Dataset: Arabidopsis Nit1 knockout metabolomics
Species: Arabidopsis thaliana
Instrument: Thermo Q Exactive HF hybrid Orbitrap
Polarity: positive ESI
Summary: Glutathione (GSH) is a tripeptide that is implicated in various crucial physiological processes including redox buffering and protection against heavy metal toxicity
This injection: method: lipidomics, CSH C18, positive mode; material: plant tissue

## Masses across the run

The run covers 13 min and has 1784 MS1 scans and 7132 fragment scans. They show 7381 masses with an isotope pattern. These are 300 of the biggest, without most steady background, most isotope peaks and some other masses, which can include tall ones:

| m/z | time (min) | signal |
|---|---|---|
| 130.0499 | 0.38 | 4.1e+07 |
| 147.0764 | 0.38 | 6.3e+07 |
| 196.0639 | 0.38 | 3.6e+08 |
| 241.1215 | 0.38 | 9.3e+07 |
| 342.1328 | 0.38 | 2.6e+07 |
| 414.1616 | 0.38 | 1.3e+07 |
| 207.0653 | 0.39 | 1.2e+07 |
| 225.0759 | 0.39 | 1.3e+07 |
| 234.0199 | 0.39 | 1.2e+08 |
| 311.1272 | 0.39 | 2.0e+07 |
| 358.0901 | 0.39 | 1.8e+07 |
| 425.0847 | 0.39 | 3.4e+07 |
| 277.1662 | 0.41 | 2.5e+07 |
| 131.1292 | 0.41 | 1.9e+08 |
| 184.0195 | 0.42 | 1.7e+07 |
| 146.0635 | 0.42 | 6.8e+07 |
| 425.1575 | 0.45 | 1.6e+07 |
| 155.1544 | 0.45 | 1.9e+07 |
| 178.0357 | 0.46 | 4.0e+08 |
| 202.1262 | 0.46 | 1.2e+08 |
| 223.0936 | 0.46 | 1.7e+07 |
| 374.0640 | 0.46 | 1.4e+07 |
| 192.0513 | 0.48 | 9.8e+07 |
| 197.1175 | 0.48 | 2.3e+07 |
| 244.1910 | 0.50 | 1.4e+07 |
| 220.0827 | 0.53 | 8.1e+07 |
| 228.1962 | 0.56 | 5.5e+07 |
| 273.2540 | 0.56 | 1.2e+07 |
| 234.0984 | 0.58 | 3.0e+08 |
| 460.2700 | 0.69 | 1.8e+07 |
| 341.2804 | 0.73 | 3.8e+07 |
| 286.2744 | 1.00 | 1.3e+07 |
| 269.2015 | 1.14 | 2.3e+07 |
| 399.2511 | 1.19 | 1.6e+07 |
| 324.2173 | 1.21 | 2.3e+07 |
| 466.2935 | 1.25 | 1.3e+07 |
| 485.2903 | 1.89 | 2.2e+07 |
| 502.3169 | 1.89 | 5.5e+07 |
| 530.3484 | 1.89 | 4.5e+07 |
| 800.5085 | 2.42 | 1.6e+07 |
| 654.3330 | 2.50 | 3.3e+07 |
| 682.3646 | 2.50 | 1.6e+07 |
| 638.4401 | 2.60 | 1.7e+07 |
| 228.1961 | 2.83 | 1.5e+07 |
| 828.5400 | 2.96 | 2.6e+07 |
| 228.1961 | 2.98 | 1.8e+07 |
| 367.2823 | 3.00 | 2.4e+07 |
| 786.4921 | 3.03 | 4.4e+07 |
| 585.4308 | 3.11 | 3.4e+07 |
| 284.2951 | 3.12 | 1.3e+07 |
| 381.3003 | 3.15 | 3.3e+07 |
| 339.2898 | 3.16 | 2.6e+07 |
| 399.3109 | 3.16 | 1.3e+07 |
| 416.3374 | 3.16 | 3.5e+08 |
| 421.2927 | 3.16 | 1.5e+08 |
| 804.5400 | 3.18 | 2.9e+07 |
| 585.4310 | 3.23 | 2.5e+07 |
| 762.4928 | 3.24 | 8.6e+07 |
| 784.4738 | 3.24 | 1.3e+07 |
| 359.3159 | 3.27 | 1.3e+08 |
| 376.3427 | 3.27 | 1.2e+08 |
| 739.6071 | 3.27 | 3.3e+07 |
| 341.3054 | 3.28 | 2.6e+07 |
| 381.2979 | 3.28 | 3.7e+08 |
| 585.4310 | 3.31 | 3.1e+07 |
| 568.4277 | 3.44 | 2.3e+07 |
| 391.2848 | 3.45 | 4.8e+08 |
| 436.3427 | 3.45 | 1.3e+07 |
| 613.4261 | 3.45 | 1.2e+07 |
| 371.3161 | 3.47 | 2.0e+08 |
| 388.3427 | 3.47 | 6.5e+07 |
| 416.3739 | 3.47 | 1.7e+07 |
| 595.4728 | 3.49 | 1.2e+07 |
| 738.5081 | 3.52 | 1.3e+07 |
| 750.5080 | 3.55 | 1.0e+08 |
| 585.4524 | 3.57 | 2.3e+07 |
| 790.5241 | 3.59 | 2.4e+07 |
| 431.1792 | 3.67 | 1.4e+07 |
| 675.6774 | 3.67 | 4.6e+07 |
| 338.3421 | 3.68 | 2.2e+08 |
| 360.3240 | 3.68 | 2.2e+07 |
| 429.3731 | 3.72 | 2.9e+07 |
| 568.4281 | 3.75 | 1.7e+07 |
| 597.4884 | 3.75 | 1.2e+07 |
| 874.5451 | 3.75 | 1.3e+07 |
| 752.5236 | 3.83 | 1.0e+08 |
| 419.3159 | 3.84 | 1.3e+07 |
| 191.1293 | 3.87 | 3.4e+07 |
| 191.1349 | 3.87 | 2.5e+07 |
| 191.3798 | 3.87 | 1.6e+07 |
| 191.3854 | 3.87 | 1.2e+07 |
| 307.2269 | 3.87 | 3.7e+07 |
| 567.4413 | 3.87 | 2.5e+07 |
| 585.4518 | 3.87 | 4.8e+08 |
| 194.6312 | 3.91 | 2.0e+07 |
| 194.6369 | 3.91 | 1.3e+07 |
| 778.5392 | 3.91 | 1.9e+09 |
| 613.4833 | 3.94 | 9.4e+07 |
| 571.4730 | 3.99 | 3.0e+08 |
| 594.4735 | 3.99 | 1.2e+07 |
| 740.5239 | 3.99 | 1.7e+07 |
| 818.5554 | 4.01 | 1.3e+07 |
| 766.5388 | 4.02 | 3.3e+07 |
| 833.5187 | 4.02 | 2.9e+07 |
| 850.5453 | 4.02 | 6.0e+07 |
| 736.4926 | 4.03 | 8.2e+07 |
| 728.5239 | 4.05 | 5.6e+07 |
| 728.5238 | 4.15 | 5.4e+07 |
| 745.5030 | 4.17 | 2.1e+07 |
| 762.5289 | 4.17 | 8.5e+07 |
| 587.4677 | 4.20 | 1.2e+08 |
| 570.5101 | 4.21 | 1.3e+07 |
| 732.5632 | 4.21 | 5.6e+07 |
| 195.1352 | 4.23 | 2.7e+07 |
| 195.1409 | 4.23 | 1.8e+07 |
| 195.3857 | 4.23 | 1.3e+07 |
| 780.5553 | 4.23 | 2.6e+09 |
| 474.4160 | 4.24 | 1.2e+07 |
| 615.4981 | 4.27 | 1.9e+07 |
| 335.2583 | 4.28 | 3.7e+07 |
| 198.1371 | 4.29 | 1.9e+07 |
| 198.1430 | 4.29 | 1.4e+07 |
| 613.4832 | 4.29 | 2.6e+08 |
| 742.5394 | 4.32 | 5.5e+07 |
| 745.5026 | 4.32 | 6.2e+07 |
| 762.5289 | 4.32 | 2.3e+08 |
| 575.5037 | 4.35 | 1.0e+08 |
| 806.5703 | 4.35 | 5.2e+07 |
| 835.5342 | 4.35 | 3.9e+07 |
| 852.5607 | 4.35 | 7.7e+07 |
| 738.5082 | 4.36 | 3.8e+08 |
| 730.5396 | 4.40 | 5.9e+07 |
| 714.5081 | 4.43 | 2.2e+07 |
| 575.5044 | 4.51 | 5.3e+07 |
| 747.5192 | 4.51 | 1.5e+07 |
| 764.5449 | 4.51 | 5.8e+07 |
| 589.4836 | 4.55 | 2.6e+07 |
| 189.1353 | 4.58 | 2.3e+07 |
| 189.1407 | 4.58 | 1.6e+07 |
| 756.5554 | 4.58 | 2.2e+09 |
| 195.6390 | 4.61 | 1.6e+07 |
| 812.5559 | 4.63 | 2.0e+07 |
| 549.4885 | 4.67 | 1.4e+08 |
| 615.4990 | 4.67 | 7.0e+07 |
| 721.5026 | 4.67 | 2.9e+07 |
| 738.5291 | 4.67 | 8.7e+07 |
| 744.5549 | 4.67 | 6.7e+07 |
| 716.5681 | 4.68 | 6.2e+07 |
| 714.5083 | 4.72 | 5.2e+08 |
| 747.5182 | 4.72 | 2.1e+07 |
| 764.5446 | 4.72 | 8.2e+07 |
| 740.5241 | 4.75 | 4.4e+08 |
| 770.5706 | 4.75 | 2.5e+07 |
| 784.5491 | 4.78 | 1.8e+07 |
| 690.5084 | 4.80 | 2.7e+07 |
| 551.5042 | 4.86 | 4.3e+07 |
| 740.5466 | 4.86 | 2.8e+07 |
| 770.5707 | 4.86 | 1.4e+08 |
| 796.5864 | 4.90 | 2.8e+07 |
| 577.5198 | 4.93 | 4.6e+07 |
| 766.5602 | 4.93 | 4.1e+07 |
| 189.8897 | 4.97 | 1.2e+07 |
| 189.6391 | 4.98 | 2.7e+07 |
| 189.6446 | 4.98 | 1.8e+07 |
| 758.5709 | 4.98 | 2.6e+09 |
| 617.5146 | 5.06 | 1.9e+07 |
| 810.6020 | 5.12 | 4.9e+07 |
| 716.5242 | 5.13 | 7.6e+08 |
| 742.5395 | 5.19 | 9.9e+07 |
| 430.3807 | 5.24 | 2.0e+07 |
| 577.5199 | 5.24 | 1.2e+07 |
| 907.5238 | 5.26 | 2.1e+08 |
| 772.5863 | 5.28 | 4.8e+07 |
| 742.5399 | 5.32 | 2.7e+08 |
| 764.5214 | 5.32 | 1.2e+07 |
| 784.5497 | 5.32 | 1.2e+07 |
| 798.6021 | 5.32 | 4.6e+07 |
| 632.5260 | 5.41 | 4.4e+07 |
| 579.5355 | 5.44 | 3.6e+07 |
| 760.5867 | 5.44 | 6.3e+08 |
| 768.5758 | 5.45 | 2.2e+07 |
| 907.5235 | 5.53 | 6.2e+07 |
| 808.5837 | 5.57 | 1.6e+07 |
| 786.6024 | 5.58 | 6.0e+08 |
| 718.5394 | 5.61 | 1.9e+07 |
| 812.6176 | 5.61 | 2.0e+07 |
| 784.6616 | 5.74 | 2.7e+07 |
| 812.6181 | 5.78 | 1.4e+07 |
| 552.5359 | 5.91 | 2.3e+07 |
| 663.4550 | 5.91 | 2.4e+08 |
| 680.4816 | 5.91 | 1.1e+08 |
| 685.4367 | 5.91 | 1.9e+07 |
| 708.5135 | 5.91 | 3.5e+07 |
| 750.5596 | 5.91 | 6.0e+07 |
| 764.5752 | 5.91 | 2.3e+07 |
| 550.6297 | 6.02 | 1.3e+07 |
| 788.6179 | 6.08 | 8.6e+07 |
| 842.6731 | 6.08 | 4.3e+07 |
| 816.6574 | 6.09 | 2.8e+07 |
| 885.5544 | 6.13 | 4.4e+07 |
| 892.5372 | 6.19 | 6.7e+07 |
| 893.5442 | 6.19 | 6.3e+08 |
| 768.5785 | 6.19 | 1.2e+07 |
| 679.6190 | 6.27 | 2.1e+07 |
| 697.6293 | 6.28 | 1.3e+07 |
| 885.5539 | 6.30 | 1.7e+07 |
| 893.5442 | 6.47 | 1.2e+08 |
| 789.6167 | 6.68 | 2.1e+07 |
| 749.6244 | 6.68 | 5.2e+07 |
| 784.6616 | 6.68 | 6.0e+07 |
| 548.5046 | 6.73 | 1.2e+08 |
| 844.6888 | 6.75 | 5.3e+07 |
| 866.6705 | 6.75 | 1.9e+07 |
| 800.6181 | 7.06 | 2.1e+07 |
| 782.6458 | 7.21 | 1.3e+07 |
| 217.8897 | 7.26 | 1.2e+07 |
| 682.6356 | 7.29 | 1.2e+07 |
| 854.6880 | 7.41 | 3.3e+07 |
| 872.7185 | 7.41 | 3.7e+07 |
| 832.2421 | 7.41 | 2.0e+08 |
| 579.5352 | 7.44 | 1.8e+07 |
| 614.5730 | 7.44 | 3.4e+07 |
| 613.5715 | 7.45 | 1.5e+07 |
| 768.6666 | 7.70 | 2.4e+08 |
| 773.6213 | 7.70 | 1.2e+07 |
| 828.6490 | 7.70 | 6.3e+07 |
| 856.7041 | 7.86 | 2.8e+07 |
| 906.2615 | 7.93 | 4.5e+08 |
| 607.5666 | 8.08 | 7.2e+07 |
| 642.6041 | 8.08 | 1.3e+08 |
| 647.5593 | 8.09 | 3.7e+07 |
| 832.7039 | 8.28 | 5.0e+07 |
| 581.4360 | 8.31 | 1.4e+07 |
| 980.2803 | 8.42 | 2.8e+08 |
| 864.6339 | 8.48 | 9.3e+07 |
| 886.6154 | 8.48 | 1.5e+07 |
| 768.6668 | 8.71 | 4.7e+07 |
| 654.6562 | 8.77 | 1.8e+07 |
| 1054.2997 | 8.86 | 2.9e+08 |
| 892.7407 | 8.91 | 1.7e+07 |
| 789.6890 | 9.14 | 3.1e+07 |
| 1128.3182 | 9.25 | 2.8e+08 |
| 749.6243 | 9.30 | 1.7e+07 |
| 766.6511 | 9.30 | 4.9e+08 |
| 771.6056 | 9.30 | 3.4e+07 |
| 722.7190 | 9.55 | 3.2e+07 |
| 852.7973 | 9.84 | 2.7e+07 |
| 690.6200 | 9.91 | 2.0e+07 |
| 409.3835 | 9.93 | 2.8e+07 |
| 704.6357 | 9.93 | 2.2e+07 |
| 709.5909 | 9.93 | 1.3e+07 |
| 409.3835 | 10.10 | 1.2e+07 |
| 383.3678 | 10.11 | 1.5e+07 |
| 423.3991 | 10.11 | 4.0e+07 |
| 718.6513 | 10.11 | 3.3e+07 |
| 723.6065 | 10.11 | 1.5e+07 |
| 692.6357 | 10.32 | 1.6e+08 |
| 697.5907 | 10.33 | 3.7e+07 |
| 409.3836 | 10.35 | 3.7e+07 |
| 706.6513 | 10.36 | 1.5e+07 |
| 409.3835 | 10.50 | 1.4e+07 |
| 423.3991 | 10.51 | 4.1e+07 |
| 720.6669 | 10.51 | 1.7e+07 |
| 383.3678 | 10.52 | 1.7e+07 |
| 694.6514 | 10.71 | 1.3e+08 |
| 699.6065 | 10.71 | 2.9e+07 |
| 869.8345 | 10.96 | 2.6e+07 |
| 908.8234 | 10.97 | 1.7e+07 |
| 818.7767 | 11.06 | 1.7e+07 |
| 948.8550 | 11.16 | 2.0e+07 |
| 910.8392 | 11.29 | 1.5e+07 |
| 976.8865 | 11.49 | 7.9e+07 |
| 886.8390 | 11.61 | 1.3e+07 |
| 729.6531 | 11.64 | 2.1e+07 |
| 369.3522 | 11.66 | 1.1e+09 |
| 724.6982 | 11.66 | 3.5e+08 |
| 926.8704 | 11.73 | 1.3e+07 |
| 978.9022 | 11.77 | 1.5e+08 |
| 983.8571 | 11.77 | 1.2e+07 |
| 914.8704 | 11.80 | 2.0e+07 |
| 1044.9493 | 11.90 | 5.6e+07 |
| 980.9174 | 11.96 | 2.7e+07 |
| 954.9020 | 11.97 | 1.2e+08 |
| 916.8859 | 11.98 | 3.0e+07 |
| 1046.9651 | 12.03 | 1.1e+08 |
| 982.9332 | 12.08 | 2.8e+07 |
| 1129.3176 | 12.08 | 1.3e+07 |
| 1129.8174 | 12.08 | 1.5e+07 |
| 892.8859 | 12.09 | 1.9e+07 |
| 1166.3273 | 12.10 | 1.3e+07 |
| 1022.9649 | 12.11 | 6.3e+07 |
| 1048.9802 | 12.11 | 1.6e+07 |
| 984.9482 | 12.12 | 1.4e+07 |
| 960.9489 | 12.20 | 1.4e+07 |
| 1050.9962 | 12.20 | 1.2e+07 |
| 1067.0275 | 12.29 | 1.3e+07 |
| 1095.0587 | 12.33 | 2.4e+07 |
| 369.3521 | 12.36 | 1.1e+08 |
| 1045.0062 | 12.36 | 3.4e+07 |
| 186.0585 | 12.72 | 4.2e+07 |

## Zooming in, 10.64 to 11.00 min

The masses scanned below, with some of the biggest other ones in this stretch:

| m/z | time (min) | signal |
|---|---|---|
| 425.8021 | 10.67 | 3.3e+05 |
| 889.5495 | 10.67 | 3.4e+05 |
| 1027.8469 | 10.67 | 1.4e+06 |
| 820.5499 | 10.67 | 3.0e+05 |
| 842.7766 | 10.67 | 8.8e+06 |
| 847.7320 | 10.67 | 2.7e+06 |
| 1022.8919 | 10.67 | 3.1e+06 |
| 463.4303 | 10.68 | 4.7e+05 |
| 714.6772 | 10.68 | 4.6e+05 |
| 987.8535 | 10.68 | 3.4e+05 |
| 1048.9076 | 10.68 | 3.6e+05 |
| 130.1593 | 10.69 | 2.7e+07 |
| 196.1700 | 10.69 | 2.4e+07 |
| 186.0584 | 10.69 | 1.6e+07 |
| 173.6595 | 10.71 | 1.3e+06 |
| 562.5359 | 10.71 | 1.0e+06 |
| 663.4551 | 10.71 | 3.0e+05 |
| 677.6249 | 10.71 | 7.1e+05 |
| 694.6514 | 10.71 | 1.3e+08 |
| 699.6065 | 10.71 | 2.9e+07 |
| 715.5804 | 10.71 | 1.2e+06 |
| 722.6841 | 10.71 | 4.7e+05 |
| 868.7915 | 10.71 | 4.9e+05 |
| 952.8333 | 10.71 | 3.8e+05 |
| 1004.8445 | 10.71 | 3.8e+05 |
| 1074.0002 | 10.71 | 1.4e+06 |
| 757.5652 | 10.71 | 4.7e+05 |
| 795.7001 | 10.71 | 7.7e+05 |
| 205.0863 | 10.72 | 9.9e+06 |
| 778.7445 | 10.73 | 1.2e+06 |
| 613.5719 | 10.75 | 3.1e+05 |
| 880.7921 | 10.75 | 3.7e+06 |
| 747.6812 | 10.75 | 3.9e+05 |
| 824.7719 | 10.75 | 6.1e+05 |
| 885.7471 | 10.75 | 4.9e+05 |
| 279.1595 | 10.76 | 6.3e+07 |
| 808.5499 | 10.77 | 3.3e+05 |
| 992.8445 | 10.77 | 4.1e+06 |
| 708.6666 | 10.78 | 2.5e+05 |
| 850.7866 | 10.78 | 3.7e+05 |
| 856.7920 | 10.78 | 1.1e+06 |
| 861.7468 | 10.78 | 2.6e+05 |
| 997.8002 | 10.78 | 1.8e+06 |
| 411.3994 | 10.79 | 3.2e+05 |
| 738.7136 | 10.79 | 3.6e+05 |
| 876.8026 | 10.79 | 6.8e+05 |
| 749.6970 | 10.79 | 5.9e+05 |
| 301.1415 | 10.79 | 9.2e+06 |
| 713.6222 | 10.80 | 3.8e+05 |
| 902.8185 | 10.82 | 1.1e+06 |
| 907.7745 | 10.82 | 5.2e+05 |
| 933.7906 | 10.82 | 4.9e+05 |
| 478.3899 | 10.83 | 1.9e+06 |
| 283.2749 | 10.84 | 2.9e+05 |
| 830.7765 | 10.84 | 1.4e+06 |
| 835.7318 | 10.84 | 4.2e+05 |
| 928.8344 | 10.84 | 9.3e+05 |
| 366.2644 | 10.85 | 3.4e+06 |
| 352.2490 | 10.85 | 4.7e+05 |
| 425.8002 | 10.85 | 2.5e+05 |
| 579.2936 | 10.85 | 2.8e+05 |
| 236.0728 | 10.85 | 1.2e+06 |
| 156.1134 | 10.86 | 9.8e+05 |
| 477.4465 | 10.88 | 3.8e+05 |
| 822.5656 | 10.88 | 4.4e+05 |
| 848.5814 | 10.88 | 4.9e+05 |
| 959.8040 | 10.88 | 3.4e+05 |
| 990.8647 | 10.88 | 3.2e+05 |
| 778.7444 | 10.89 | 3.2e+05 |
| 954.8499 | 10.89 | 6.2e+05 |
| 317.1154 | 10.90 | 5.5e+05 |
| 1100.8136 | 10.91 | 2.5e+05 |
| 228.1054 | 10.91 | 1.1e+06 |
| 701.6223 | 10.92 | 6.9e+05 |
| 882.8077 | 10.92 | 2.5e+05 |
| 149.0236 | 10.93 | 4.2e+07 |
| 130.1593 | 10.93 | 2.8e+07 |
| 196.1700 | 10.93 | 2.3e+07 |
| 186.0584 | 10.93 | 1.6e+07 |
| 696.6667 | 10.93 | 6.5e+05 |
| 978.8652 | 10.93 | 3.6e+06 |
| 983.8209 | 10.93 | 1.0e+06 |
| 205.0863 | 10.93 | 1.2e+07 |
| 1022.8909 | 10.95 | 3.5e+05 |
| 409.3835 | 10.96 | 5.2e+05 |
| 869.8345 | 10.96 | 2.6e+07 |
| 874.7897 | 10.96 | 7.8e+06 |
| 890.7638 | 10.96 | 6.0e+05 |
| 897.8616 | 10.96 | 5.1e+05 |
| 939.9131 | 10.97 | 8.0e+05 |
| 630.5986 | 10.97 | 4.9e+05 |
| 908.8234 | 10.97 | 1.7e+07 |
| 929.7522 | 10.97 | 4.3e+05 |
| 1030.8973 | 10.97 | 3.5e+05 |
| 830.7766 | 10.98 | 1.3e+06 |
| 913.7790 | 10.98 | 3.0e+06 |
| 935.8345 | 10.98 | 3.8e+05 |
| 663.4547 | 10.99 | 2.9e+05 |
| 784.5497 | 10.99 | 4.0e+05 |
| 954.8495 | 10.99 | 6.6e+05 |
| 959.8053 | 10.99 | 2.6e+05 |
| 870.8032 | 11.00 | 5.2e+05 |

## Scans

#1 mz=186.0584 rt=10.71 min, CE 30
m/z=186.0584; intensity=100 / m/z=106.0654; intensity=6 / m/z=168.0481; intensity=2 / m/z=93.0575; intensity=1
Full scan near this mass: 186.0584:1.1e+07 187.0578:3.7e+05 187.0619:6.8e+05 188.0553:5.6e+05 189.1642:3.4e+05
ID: Best ion formula, uncertain: C8H12NO2S+. The call may need more than this one scan.
Fragment ions:
  186.0584 C8H12NO2S+ precursor
  168.0481 C8H10NOS+ (loss of H2O)
  106.0654 C7H8N+ (loss of CH4O2S)
  93.0575 C6H7N+•

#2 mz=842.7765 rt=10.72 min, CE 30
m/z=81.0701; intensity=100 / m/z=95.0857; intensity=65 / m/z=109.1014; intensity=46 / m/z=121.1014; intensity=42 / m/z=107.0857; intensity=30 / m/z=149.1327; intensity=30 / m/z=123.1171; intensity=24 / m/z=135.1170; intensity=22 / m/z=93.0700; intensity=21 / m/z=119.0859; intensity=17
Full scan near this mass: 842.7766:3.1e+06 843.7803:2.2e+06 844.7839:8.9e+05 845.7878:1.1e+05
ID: Best ion formula, uncertain: C58H100NO2+.
Fragment ions:
  149.1327 C11H17+
  135.1170 C10H15+
  123.1171 C9H15+
  121.1014 C9H13+
  119.0859 C9H11+
  109.1014 C8H13+
  107.0857 C8H11+
  95.0857 C7H11+
  93.0700 C7H9+
  81.0701 C6H9+

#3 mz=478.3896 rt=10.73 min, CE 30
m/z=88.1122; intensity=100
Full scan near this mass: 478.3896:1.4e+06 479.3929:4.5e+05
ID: Ion formula C29H52NO4+; adduct and structure open. This scan alone may not settle the call.
Fragment ions:
  88.1122 C5H14N+

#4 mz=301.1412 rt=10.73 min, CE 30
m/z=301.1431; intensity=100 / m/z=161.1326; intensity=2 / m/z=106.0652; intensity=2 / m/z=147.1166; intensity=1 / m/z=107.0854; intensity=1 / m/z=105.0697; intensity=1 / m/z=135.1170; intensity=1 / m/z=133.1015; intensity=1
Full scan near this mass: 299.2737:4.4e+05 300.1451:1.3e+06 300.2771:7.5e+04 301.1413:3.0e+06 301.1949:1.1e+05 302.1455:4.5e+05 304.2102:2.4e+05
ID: Best ion formula, uncertain: C16H22NaO4+. This scan alone may not settle the call.
Fragment ions:
  301.1431 C16H22NaO4+ precursor
  161.1326 C12H17+ (loss of C4H5NaO4)
  147.1166 C11H15+ (loss of C5H7NaO4)
  135.1170 C10H15+ (loss of C6H7NaO4)
  133.1015 C10H13+ (loss of C6H9NaO4)
  107.0854 C8H11+ (loss of C8H11NaO4)
  105.0697 C8H9+ (loss of C8H13NaO4)
Structure candidates for C16H22O4 [M+Na]+, most likely first:
  Dibutyl phthalate, CCCCOC(=O)c1ccccc1C(=O)OCCCC (33%)
  ditert-butyl benzene-1,4-dicarboxylate, CC(C)(C)OC(=O)c1ccc(C(=O)OC(C)(C)C)cc1 (3%)
  other (64%)

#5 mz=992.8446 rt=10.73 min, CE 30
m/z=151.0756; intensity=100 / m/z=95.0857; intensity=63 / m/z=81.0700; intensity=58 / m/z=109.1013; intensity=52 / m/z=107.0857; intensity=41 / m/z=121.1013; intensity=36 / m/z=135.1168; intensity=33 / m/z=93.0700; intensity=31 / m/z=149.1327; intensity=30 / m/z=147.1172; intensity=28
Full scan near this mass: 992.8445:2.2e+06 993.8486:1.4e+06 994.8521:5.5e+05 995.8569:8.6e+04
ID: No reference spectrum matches. No formula scored well. Fragments with one fitting formula: 151.0756 C9H11O2+, 149.1327 C11H17+, 147.1172 C11H15+, 135.1168 C10H15+, 121.1013 C9H13+, 109.1013 C8H13+, 107.0857 C8H11+, 95.0857 C7H11+, 93.0700 C7H9+, 81.0700 C6H9+.

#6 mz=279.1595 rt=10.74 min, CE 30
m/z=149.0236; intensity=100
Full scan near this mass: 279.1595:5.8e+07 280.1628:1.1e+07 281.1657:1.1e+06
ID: Tentatively Dibutyl phthalate, CCCCOC(=O)c1ccccc1C(=O)OCCCC or a related isomer (C16H22O4, [M+H]+). Likely class: Benzene and substituted derivatives.
Fragment ions:
  149.0236 C8H5O3+ (loss of C8H18O)
Structure candidates for C16H22O4 [M+H]+, most likely first:
  Dibutyl phthalate, CCCCOC(=O)c1ccccc1C(=O)OCCCC (47%)
  Diisobutyl phthalate, CC(C)COC(=O)c1ccccc1C(=O)OCC(C)C (5%)
  Octyl hydrogen phthalate, CCCCCCCCOC(=O)c1ccccc1C(=O)O (5%)
  other (43%)

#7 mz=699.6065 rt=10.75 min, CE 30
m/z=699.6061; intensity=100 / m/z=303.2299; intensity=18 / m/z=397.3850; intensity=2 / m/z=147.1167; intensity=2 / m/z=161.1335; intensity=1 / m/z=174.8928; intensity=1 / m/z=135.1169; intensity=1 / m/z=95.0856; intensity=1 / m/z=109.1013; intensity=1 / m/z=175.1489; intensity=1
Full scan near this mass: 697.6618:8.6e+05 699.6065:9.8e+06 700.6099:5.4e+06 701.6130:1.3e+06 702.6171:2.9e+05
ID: Likely SE 29:1/18:2, CCCCCC=CCC=CCCCCCCCC(=O)OC1CCC2(C)C(=CCC3C2CCC2(C)C(C(C)CCC(CC)C(C)C)CCC32)C1 or a close isomer (C47H80O2, [M+Na]+).
Fragment ions:
  699.6061 C47H80NaO2+ precursor
  303.2299 C18H32NaO2+
  161.1335 C12H17+
  147.1167 C11H15+
  135.1169 C10H15+
  109.1013 C8H13+
  95.0856 C7H11+

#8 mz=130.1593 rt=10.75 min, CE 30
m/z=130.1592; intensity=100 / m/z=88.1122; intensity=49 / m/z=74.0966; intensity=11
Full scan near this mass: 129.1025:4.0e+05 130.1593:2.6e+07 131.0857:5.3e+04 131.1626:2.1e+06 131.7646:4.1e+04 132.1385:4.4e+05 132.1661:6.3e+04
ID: Ion formula C8H20N+; adduct and structure open.
Fragment ions:
  130.1592 C8H20N+ precursor
  88.1122 C5H14N+ (loss of C3H6)
  74.0966 C4H12N+ (loss of C4H8)

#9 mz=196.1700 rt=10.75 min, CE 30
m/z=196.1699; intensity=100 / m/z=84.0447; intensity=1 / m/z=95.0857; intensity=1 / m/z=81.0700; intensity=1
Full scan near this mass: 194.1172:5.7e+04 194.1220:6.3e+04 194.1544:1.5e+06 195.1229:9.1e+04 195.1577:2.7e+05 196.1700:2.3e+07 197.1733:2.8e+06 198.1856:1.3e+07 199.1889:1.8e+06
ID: Ion formula C12H22NO+; adduct and structure open.
Fragment ions:
  196.1699 C12H22NO+ precursor
  95.0857 C7H11+ (loss of C5H11NO)
  84.0447 C4H6NO+ (loss of C8H16)
  81.0700 C6H9+ (loss of C6H13NO)

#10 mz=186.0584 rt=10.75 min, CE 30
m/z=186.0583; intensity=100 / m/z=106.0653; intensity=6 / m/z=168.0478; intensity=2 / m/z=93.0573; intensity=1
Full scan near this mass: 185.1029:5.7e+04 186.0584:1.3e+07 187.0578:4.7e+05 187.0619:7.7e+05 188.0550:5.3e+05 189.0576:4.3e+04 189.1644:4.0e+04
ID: Best ion formula, uncertain: C8H12NO2S+. The call may need more than this one scan.
Fragment ions:
  186.0583 C8H12NO2S+ precursor
  168.0478 C8H10NOS+ (loss of H2O)
  106.0653 C7H8N+ (loss of CH4O2S)
  93.0573 C6H7N+•

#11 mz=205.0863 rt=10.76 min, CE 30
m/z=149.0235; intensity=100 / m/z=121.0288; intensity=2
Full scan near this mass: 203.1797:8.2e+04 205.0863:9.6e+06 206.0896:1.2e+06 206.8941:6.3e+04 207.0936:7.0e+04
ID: Ion formula C12H13O3+; adduct and structure open.
Fragment ions:
  149.0235 C8H5O3+ (loss of C4H8)

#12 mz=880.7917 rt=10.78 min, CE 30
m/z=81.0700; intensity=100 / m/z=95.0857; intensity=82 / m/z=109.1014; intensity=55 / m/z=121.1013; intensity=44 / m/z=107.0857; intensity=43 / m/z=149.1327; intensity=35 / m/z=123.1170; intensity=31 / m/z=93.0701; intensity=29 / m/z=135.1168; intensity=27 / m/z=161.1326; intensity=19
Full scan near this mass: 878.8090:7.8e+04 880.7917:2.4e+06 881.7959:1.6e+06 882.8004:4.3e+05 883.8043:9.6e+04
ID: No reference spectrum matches. No formula scored well. Fragments with one fitting formula: 161.1326 C12H17+, 149.1327 C11H17+, 135.1168 C10H15+, 123.1170 C9H15+, 121.1013 C9H13+, 109.1014 C8H13+, 107.0857 C8H11+, 95.0857 C7H11+, 93.0701 C7H9+, 81.0700 C6H9+.

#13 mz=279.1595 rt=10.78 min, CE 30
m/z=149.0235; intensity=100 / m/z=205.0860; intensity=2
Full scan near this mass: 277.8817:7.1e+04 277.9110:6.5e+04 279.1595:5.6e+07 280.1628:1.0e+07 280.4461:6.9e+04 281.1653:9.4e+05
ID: Tentatively Dibutyl phthalate, CCCCOC(=O)c1ccccc1C(=O)OCCCC or a related isomer (C16H22O4, [M+H]+).
Fragment ions:
  149.0235 C8H5O3+ (loss of C8H18O)
Structure candidates for C16H22O4 [M+H]+, most likely first:
  Dibutyl phthalate, CCCCOC(=O)c1ccccc1C(=O)OCCCC (48%)
  Diisobutyl phthalate, CC(C)COC(=O)c1ccccc1C(=O)OCC(C)C (7%)
  Octyl hydrogen phthalate, CCCCCCCCOC(=O)c1ccccc1C(=O)O (6%)
  Butyl isobutyl phthalate, CCCCOC(=O)c1ccccc1C(=O)OCC(C)C (4%)
  other (35%)

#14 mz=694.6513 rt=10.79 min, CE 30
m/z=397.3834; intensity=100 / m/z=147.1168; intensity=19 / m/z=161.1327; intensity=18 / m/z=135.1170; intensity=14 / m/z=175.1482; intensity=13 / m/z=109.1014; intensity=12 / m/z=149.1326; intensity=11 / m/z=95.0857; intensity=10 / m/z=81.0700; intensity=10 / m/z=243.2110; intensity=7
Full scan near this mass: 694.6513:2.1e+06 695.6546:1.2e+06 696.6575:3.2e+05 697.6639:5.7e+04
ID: Appears at about the same time as scan 7, and together they fit one molecule, C47H80O2, as [M+Na]+ there and [M+NH4]+ here. [M+NH4]+ of C47H80O2: SE 29:1/18:2, CCCCCC=CCC=CCCCCCCCC(=O)OC1CCC2(C)C(=CCC3C2CCC2(C)C(C(C)CCC(CC)C(C)C)CCC32)C1, or an isomer much like it.
Fragment ions:
  397.3834 C29H49+
  243.2110 C18H27+
  175.1482 C13H19+
  161.1327 C12H17+
  149.1326 C11H17+
  147.1168 C11H15+
  135.1170 C10H15+
  109.1014 C8H13+
  95.0857 C7H11+
  81.0700 C6H9+
Structure candidates for C47H80O2 [M+NH4]+, most likely first:
  SE 29:1/18:2, CCCCCC=CCC=CCCCCCCCC(=O)OC1CCC2(C)C(=CCC3C2CCC2(C)C(C(C)CCC(CC)C(C)C)CCC32)C1 (49%)
  other (51%)

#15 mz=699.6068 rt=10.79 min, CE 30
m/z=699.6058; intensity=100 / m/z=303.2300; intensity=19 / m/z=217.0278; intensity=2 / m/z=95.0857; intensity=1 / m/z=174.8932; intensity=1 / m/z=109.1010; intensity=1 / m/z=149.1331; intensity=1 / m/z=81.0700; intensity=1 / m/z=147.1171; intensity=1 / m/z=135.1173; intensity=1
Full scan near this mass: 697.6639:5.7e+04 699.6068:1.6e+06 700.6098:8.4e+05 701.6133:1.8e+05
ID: Likely SE 29:1/18:2, CCCCCC=CCC=CCCCCCCCC(=O)OC1CCC2(C)C(=CCC3C2CCC2(C)C(C(C)CCC(CC)C(C)C)CCC32)C1 or a close isomer (C47H80O2, [M+Na]+). Likely class: Steroids and steroid derivatives.
Fragment ions:
  699.6058 C47H80NaO2+ precursor
  303.2300 C18H32NaO2+
  149.1331 C11H17+
  147.1171 C11H15+
  135.1173 C10H15+
  109.1010 C8H13+
  95.0857 C7H11+
  81.0700 C6H9+

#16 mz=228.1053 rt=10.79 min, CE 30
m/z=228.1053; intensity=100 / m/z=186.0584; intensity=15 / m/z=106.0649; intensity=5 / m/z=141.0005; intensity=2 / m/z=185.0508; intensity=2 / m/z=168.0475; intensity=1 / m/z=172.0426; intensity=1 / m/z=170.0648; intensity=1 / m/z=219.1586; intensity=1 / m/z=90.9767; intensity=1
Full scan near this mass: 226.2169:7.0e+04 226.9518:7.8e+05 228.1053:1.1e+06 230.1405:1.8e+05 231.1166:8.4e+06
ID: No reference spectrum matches. Ranked ion formulas (unconfirmed): C11H18NO2S+, score 0.77. Top candidate: [M+H]+ of C11H17NO2S. If C11H18NO2S+: assigned ions: 186.0584 C8H12NO2S+, 172.0426 C7H10NO2S+, 168.0475 C8H10NOS+, 141.0005 C6H5O2S+, 106.0649 C7H8N+. Neutral losses: C3H6 to 186.0584.

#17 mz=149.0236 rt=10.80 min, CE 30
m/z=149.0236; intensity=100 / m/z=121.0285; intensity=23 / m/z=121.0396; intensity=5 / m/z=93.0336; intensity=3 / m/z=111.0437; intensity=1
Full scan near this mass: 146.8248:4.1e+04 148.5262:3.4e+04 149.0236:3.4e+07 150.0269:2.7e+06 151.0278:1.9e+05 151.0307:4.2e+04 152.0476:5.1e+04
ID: Ion formula C8H5O3+; adduct and structure open.
Fragment ions:
  149.0236 C8H5O3+ precursor
  121.0285 C7H5O2+ (loss of CO)
  93.0336 C6H5O+ (loss of C2O2)

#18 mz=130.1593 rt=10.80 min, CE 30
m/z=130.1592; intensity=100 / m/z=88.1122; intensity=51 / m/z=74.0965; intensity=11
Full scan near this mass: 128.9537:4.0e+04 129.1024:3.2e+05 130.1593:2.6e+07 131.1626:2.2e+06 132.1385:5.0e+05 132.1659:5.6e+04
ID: Ion formula C8H20N+; adduct and structure open.
Fragment ions:
  130.1592 C8H20N+ precursor
  88.1122 C5H14N+ (loss of C3H6)
  74.0965 C4H12N+ (loss of C4H8)

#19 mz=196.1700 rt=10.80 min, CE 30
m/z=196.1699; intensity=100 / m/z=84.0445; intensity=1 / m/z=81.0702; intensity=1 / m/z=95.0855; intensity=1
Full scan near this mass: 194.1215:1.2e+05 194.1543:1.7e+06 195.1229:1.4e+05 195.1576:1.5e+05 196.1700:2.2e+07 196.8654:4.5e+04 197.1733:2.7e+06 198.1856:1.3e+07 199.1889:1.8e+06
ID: Ion formula C12H22NO+; adduct and structure open.
Fragment ions:
  196.1699 C12H22NO+ precursor
  95.0855 C7H11+ (loss of C5H11NO)
  84.0445 C4H6NO+ (loss of C8H16)
  81.0702 C6H9+ (loss of C6H13NO)

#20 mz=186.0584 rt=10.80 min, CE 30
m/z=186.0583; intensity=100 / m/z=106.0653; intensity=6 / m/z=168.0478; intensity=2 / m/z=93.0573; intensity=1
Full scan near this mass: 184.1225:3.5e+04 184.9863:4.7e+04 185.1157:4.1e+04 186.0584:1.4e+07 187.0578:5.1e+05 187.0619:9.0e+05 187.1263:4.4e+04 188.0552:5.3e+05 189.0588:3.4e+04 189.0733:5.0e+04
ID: Best ion formula, uncertain: C8H12NO2S+. The call may need more than this one scan.
Fragment ions:
  186.0583 C8H12NO2S+ precursor
  168.0478 C8H10NOS+ (loss of H2O)
  106.0653 C7H8N+ (loss of CH4O2S)
  93.0573 C6H7N+•

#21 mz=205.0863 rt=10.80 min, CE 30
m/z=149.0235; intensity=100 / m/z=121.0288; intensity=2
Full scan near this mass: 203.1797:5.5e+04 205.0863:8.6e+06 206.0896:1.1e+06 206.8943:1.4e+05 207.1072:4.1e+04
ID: Ion formula C12H13O3+; adduct and structure open.
Fragment ions:
  149.0235 C8H5O3+ (loss of C4H8)

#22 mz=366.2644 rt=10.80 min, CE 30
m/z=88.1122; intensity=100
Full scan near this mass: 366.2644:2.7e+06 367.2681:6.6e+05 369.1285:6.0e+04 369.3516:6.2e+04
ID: Best ion formula, uncertain: C21H36NO4+.
Fragment ions:
  88.1122 C5H14N+

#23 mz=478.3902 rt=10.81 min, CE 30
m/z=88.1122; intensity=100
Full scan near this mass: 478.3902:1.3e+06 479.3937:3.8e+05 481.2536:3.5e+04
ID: Best ion formula, uncertain: C29H52NO4+.
Fragment ions:
  88.1122 C5H14N+

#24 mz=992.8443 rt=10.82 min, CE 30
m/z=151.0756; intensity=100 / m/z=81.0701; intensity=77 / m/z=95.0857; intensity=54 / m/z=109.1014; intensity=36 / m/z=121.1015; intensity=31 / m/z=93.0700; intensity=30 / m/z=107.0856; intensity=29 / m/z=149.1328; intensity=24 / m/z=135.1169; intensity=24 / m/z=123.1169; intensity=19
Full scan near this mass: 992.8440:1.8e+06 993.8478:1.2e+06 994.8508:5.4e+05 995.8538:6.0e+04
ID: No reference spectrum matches. No formula scored well. Fragments with one fitting formula: 151.0756 C9H11O2+, 149.1328 C11H17+, 135.1169 C10H15+, 123.1169 C9H15+, 121.1015 C9H13+, 109.1014 C8H13+, 107.0856 C8H11+, 95.0857 C7H11+, 93.0700 C7H9+, 81.0701 C6H9+.

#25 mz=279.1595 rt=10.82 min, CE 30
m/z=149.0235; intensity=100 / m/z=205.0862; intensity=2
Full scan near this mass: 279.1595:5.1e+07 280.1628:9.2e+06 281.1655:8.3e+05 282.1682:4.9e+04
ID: Tentatively Dibutyl phthalate, CCCCOC(=O)c1ccccc1C(=O)OCCCC or a related isomer (C16H22O4, [M+H]+).
Fragment ions:
  149.0235 C8H5O3+ (loss of C8H18O)
Structure candidates for C16H22O4 [M+H]+, most likely first:
  Dibutyl phthalate, CCCCOC(=O)c1ccccc1C(=O)OCCCC (47%)
  Diisobutyl phthalate, CC(C)COC(=O)c1ccccc1C(=O)OCC(C)C (6%)
  Octyl hydrogen phthalate, CCCCCCCCOC(=O)c1ccccc1C(=O)O (5%)
  other (42%)

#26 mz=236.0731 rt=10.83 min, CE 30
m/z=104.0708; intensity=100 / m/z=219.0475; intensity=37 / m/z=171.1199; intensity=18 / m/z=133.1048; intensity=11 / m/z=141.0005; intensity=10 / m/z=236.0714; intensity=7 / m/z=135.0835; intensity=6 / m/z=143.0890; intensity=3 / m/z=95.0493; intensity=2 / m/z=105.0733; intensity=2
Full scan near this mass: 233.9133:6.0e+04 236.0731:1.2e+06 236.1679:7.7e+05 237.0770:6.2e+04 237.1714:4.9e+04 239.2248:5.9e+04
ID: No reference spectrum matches. No formula scored well. Neutral losses: NH3 to 219.0475. Fragments with one fitting formula: 104.0708 C4H10NO2+.

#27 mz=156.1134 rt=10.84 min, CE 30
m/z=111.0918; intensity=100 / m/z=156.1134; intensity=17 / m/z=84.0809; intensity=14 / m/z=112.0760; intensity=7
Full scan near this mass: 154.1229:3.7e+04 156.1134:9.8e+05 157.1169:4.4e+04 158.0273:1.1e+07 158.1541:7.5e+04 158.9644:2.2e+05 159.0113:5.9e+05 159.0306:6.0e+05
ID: C7H14N3O+; most likely C7H13N3O as [M+H]+. No structure assigned.
Fragment ions:
  156.1134 C7H14N3O+ precursor
  112.0760 C6H10NO+ (loss of CH4N2)
  111.0918 C6H11N2+ (loss of CH3NO)
  84.0809 C5H10N+ (loss of C2H4N2O)

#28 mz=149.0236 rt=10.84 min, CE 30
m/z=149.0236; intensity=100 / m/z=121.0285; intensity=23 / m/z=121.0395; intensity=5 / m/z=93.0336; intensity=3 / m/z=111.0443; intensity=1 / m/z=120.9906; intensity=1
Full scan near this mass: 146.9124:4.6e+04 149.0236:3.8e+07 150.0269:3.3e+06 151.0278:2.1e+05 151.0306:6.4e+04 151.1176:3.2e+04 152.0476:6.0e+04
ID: Ion formula C8H5O3+; adduct and structure open.
Fragment ions:
  149.0236 C8H5O3+ precursor
  121.0285 C7H5O2+ (loss of CO)
  93.0336 C6H5O+ (loss of C2O2)

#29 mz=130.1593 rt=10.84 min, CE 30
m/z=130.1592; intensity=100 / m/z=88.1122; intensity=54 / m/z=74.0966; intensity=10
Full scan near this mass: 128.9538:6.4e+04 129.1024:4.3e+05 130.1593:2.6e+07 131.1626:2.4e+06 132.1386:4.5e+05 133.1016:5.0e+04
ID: Ion formula C8H20N+; adduct and structure open.
Fragment ions:
  130.1592 C8H20N+ precursor
  88.1122 C5H14N+ (loss of C3H6)
  74.0966 C4H12N+ (loss of C4H8)

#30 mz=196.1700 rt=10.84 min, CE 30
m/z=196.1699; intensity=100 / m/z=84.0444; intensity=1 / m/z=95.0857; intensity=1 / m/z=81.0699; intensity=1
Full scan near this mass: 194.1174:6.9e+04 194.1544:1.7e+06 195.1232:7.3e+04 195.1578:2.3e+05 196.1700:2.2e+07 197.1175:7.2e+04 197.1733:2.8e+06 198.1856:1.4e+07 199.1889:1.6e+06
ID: Ion formula C12H22NO+; adduct and structure open.
Fragment ions:
  196.1699 C12H22NO+ precursor
  95.0857 C7H11+ (loss of C5H11NO)
  84.0444 C4H6NO+ (loss of C8H16)
  81.0699 C6H9+ (loss of C6H13NO)

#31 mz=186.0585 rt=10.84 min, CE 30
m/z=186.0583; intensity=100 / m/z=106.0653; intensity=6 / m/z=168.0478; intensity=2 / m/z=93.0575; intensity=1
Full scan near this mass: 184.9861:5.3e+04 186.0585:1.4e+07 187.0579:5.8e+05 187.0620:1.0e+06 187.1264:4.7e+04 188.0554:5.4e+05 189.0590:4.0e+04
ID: Best ion formula, uncertain: C8H12NO2S+. The call may need more than this one scan.
Fragment ions:
  186.0583 C8H12NO2S+ precursor
  168.0478 C8H10NOS+ (loss of H2O)
  106.0653 C7H8N+ (loss of CH4O2S)
  93.0575 C6H7N+•

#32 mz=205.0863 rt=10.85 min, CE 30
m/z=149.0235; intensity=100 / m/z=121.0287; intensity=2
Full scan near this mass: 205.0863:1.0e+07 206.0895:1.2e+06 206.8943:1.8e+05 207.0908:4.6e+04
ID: Ion formula C12H13O3+; adduct and structure open.
Fragment ions:
  149.0235 C8H5O3+ (loss of C4H8)

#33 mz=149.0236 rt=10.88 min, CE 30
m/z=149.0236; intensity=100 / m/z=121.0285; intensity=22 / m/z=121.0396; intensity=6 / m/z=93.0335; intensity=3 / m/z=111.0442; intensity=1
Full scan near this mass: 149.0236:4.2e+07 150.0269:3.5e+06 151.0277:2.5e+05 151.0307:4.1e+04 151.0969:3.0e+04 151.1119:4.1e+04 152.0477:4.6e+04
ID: Ion formula C8H5O3+; adduct and structure open.
Fragment ions:
  149.0236 C8H5O3+ precursor
  121.0285 C7H5O2+ (loss of CO)
  93.0335 C6H5O+ (loss of C2O2)

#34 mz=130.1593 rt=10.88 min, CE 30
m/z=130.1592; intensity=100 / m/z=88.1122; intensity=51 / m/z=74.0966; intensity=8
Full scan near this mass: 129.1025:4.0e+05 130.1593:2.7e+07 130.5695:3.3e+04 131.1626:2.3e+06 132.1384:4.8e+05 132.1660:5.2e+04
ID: Ion formula C8H20N+; adduct and structure open.
Fragment ions:
  130.1592 C8H20N+ precursor
  88.1122 C5H14N+ (loss of C3H6)
  74.0966 C4H12N+ (loss of C4H8)

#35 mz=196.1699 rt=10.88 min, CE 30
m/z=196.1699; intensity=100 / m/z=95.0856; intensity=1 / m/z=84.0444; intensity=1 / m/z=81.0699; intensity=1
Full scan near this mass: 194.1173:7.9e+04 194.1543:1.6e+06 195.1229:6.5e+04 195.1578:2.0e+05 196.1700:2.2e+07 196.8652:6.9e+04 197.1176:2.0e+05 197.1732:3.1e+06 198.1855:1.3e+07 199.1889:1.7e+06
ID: Ion formula C12H22NO+; adduct and structure open.
Fragment ions:
  196.1699 C12H22NO+ precursor
  95.0856 C7H11+ (loss of C5H11NO)
  84.0444 C4H6NO+ (loss of C8H16)
  81.0699 C6H9+ (loss of C6H13NO)

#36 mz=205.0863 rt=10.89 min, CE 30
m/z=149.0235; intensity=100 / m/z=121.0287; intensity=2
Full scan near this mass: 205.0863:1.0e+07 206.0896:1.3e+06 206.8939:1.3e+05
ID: Ion formula C12H13O3+; adduct and structure open.
Fragment ions:
  149.0235 C8H5O3+ (loss of C4H8)

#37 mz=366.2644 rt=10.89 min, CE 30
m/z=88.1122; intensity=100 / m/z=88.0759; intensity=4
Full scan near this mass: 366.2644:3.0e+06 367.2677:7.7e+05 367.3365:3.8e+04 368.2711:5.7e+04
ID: Best ion formula, uncertain: C21H36NO4+.
Fragment ions:
  88.1122 C5H14N+

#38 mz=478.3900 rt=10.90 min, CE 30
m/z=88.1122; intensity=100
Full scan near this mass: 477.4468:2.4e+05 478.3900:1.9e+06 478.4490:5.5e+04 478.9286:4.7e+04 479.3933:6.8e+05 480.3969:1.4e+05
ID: Ion formula C29H52NO4+; adduct and structure open.
Fragment ions:
  88.1122 C5H14N+

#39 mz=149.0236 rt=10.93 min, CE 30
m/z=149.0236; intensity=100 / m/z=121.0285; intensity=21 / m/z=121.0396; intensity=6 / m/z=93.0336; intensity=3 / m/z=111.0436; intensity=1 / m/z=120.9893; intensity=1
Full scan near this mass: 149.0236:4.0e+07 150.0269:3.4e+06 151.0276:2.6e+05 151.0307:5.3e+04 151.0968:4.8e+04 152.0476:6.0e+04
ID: Ion formula C8H5O3+; adduct and structure open.
Fragment ions:
  149.0236 C8H5O3+ precursor
  121.0285 C7H5O2+ (loss of CO)
  93.0336 C6H5O+ (loss of C2O2)

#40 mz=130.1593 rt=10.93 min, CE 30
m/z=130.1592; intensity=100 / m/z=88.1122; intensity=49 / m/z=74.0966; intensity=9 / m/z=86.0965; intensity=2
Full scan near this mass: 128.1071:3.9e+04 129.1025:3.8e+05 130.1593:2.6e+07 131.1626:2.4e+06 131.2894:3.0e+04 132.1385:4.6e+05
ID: Ion formula C8H20N+; adduct and structure open.
Fragment ions:
  130.1592 C8H20N+ precursor
  88.1122 C5H14N+ (loss of C3H6)
  74.0966 C4H12N+ (loss of C4H8)

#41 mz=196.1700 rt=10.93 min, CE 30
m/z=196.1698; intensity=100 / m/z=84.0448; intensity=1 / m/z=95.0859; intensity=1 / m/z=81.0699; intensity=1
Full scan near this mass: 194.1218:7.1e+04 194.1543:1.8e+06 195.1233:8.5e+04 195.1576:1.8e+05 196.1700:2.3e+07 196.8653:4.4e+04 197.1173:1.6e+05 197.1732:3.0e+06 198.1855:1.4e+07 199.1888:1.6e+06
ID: Ion formula C12H22NO+; adduct and structure open.
Fragment ions:
  196.1698 C12H22NO+ precursor
  95.0859 C7H11+ (loss of C5H11NO)
  84.0448 C4H6NO+ (loss of C8H16)
  81.0699 C6H9+ (loss of C6H13NO)

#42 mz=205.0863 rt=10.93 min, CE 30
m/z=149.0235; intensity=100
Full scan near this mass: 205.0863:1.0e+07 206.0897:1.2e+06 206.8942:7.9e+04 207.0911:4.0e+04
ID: Ion formula C12H13O3+; adduct and structure open.
Fragment ions:
  149.0235 C8H5O3+ (loss of C4H8)

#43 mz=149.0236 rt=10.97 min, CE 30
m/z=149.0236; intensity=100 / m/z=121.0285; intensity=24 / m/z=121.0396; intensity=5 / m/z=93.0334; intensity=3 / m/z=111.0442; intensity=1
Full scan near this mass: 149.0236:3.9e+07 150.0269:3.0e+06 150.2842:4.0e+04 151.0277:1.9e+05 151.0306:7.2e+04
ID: Ion formula C8H5O3+; adduct and structure open.
Fragment ions:
  149.0236 C8H5O3+ precursor
  121.0285 C7H5O2+ (loss of CO)
  93.0334 C6H5O+ (loss of C2O2)

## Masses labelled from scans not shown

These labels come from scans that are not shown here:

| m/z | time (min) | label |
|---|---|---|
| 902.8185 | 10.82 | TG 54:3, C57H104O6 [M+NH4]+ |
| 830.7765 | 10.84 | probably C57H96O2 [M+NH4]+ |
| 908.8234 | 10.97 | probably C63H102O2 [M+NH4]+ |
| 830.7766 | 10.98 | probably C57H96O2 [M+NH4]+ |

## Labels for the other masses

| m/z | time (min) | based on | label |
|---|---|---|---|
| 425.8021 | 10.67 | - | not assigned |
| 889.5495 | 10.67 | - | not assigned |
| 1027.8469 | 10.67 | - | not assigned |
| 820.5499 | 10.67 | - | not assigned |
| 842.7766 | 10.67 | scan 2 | tentatively C58H100NO2+ |
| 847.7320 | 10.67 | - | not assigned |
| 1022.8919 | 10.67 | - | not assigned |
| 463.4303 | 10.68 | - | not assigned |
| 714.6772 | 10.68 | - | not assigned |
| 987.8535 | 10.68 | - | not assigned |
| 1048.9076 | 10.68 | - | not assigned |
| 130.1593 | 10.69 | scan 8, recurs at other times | C8H20N+ (perhaps background, or a peak's tail) |
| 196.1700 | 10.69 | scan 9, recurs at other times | C12H22NO+ (perhaps background, or a peak's tail) |
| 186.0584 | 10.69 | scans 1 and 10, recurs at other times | tentatively C8H12NO2S+ (perhaps background, or a peak's tail) |
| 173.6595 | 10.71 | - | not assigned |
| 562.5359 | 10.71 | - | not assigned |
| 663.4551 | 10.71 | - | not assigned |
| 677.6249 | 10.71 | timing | probably [M+H]+ of the molecule that gives 694.6514 (SE 29:1/18:2 or an isomer) |
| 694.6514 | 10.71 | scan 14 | SE 29:1/18:2 or an isomer, C47H80O2 [M+NH4]+ |
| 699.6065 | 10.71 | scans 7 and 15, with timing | probably [M+Na]+ of the molecule that gives 694.6514 (SE 29:1/18:2 or an isomer) |
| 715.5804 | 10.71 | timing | probably [M+K]+ of the molecule that gives 694.6514 (SE 29:1/18:2 or an isomer) |
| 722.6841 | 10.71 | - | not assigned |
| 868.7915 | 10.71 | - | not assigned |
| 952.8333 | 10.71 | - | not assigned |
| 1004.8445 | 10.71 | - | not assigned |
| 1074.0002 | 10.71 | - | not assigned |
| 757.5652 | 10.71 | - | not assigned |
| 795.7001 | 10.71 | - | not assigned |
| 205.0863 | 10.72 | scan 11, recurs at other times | C12H13O3+ (perhaps background, or a peak's tail) |
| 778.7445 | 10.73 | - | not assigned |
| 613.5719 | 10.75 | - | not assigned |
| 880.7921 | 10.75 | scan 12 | not assigned |
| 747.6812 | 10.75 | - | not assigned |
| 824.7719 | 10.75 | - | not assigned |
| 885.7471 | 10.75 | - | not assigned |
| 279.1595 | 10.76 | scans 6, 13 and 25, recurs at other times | tentatively Dibutyl phthalate or an isomer, C16H22O4 [M+H]+, usually a lab contaminant (perhaps background, or a peak's tail) |
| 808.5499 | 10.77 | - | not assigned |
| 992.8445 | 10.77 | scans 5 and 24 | not assigned |
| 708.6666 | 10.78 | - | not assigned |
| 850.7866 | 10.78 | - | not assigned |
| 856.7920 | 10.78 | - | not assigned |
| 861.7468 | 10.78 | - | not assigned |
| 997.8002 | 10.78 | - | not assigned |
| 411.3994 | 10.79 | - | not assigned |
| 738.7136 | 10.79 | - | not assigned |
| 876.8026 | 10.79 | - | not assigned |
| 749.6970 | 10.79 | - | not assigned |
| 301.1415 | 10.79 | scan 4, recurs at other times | tentatively C16H22NaO4+ (perhaps background, or a peak's tail) |
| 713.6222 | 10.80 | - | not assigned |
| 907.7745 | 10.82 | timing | probably [M+Na]+ of the molecule that gives 902.8185 (TG 54:3) |
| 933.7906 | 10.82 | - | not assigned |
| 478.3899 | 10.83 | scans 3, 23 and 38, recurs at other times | probably C29H52NO4+ (perhaps background, or a peak's tail) |
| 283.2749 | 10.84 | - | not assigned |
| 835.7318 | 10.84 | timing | probably [M+Na]+ of the molecule that gives 830.7765 (C57H96O2) |
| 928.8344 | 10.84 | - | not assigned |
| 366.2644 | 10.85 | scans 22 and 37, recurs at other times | tentatively C21H36NO4+ (perhaps background, or a peak's tail) |
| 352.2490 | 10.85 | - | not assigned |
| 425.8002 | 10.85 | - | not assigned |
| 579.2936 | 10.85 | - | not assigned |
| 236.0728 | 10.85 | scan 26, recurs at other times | not assigned (perhaps background, or a peak's tail) |
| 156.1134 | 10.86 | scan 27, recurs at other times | probably C7H13N3O [M+H]+ (perhaps background, or a peak's tail) |
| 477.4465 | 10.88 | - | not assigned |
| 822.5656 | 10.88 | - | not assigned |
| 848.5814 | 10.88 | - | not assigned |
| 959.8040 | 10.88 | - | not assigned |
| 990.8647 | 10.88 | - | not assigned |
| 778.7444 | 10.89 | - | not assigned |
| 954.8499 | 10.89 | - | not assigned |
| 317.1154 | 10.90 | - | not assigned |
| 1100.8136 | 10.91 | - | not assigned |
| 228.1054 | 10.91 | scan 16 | not assigned |
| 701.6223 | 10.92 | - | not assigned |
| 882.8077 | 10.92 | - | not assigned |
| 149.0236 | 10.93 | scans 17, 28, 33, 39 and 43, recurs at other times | C8H5O3+ (perhaps background, or a peak's tail) |
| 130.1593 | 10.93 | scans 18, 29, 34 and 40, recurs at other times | C8H20N+ (perhaps background, or a peak's tail) |
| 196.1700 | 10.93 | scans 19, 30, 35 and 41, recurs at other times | C12H22NO+ (perhaps background, or a peak's tail) |
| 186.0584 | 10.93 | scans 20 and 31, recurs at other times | tentatively C8H12NO2S+ (perhaps background, or a peak's tail) |
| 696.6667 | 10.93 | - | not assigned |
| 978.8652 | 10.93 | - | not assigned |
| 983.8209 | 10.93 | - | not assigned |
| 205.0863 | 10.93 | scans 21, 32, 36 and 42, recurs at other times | C12H13O3+ (perhaps background, or a peak's tail) |
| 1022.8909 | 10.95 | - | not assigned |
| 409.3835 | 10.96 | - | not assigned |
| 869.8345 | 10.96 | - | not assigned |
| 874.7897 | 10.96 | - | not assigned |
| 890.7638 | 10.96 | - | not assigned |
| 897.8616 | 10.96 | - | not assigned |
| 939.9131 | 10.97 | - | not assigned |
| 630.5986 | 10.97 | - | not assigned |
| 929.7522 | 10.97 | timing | probably [M+K]+ of the molecule that gives 908.8234 (C63H102O2) |
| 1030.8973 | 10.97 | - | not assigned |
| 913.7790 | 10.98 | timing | probably [M+Na]+ of the molecule that gives 908.8234 (C63H102O2) |
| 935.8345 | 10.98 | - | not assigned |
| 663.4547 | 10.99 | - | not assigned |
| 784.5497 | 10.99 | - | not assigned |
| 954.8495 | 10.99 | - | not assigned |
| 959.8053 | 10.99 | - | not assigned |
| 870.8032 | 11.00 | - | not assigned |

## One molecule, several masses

- At 10.71 min, 4 masses probably come from one molecule, SE 29:1/18:2 or an isomer (C47H80O2): 694.6514 [M+NH4]+, 677.6249 [M+H]+, 699.6065 [M+Na]+ and 715.5804 [M+K]+.
- At 10.82 min, 2 masses probably come from one molecule, TG 54:3 (C57H104O6): 902.8185 [M+NH4]+ and 907.7745 [M+Na]+.
- At 10.84 min, 2 masses probably come from one molecule, C57H96O2: 830.7765 [M+NH4]+ and 835.7318 [M+Na]+.
- At 10.97 min, 3 masses probably come from one molecule, C63H102O2: 908.8234 [M+NH4]+, 913.7790 [M+Na]+ and 929.7522 [M+K]+.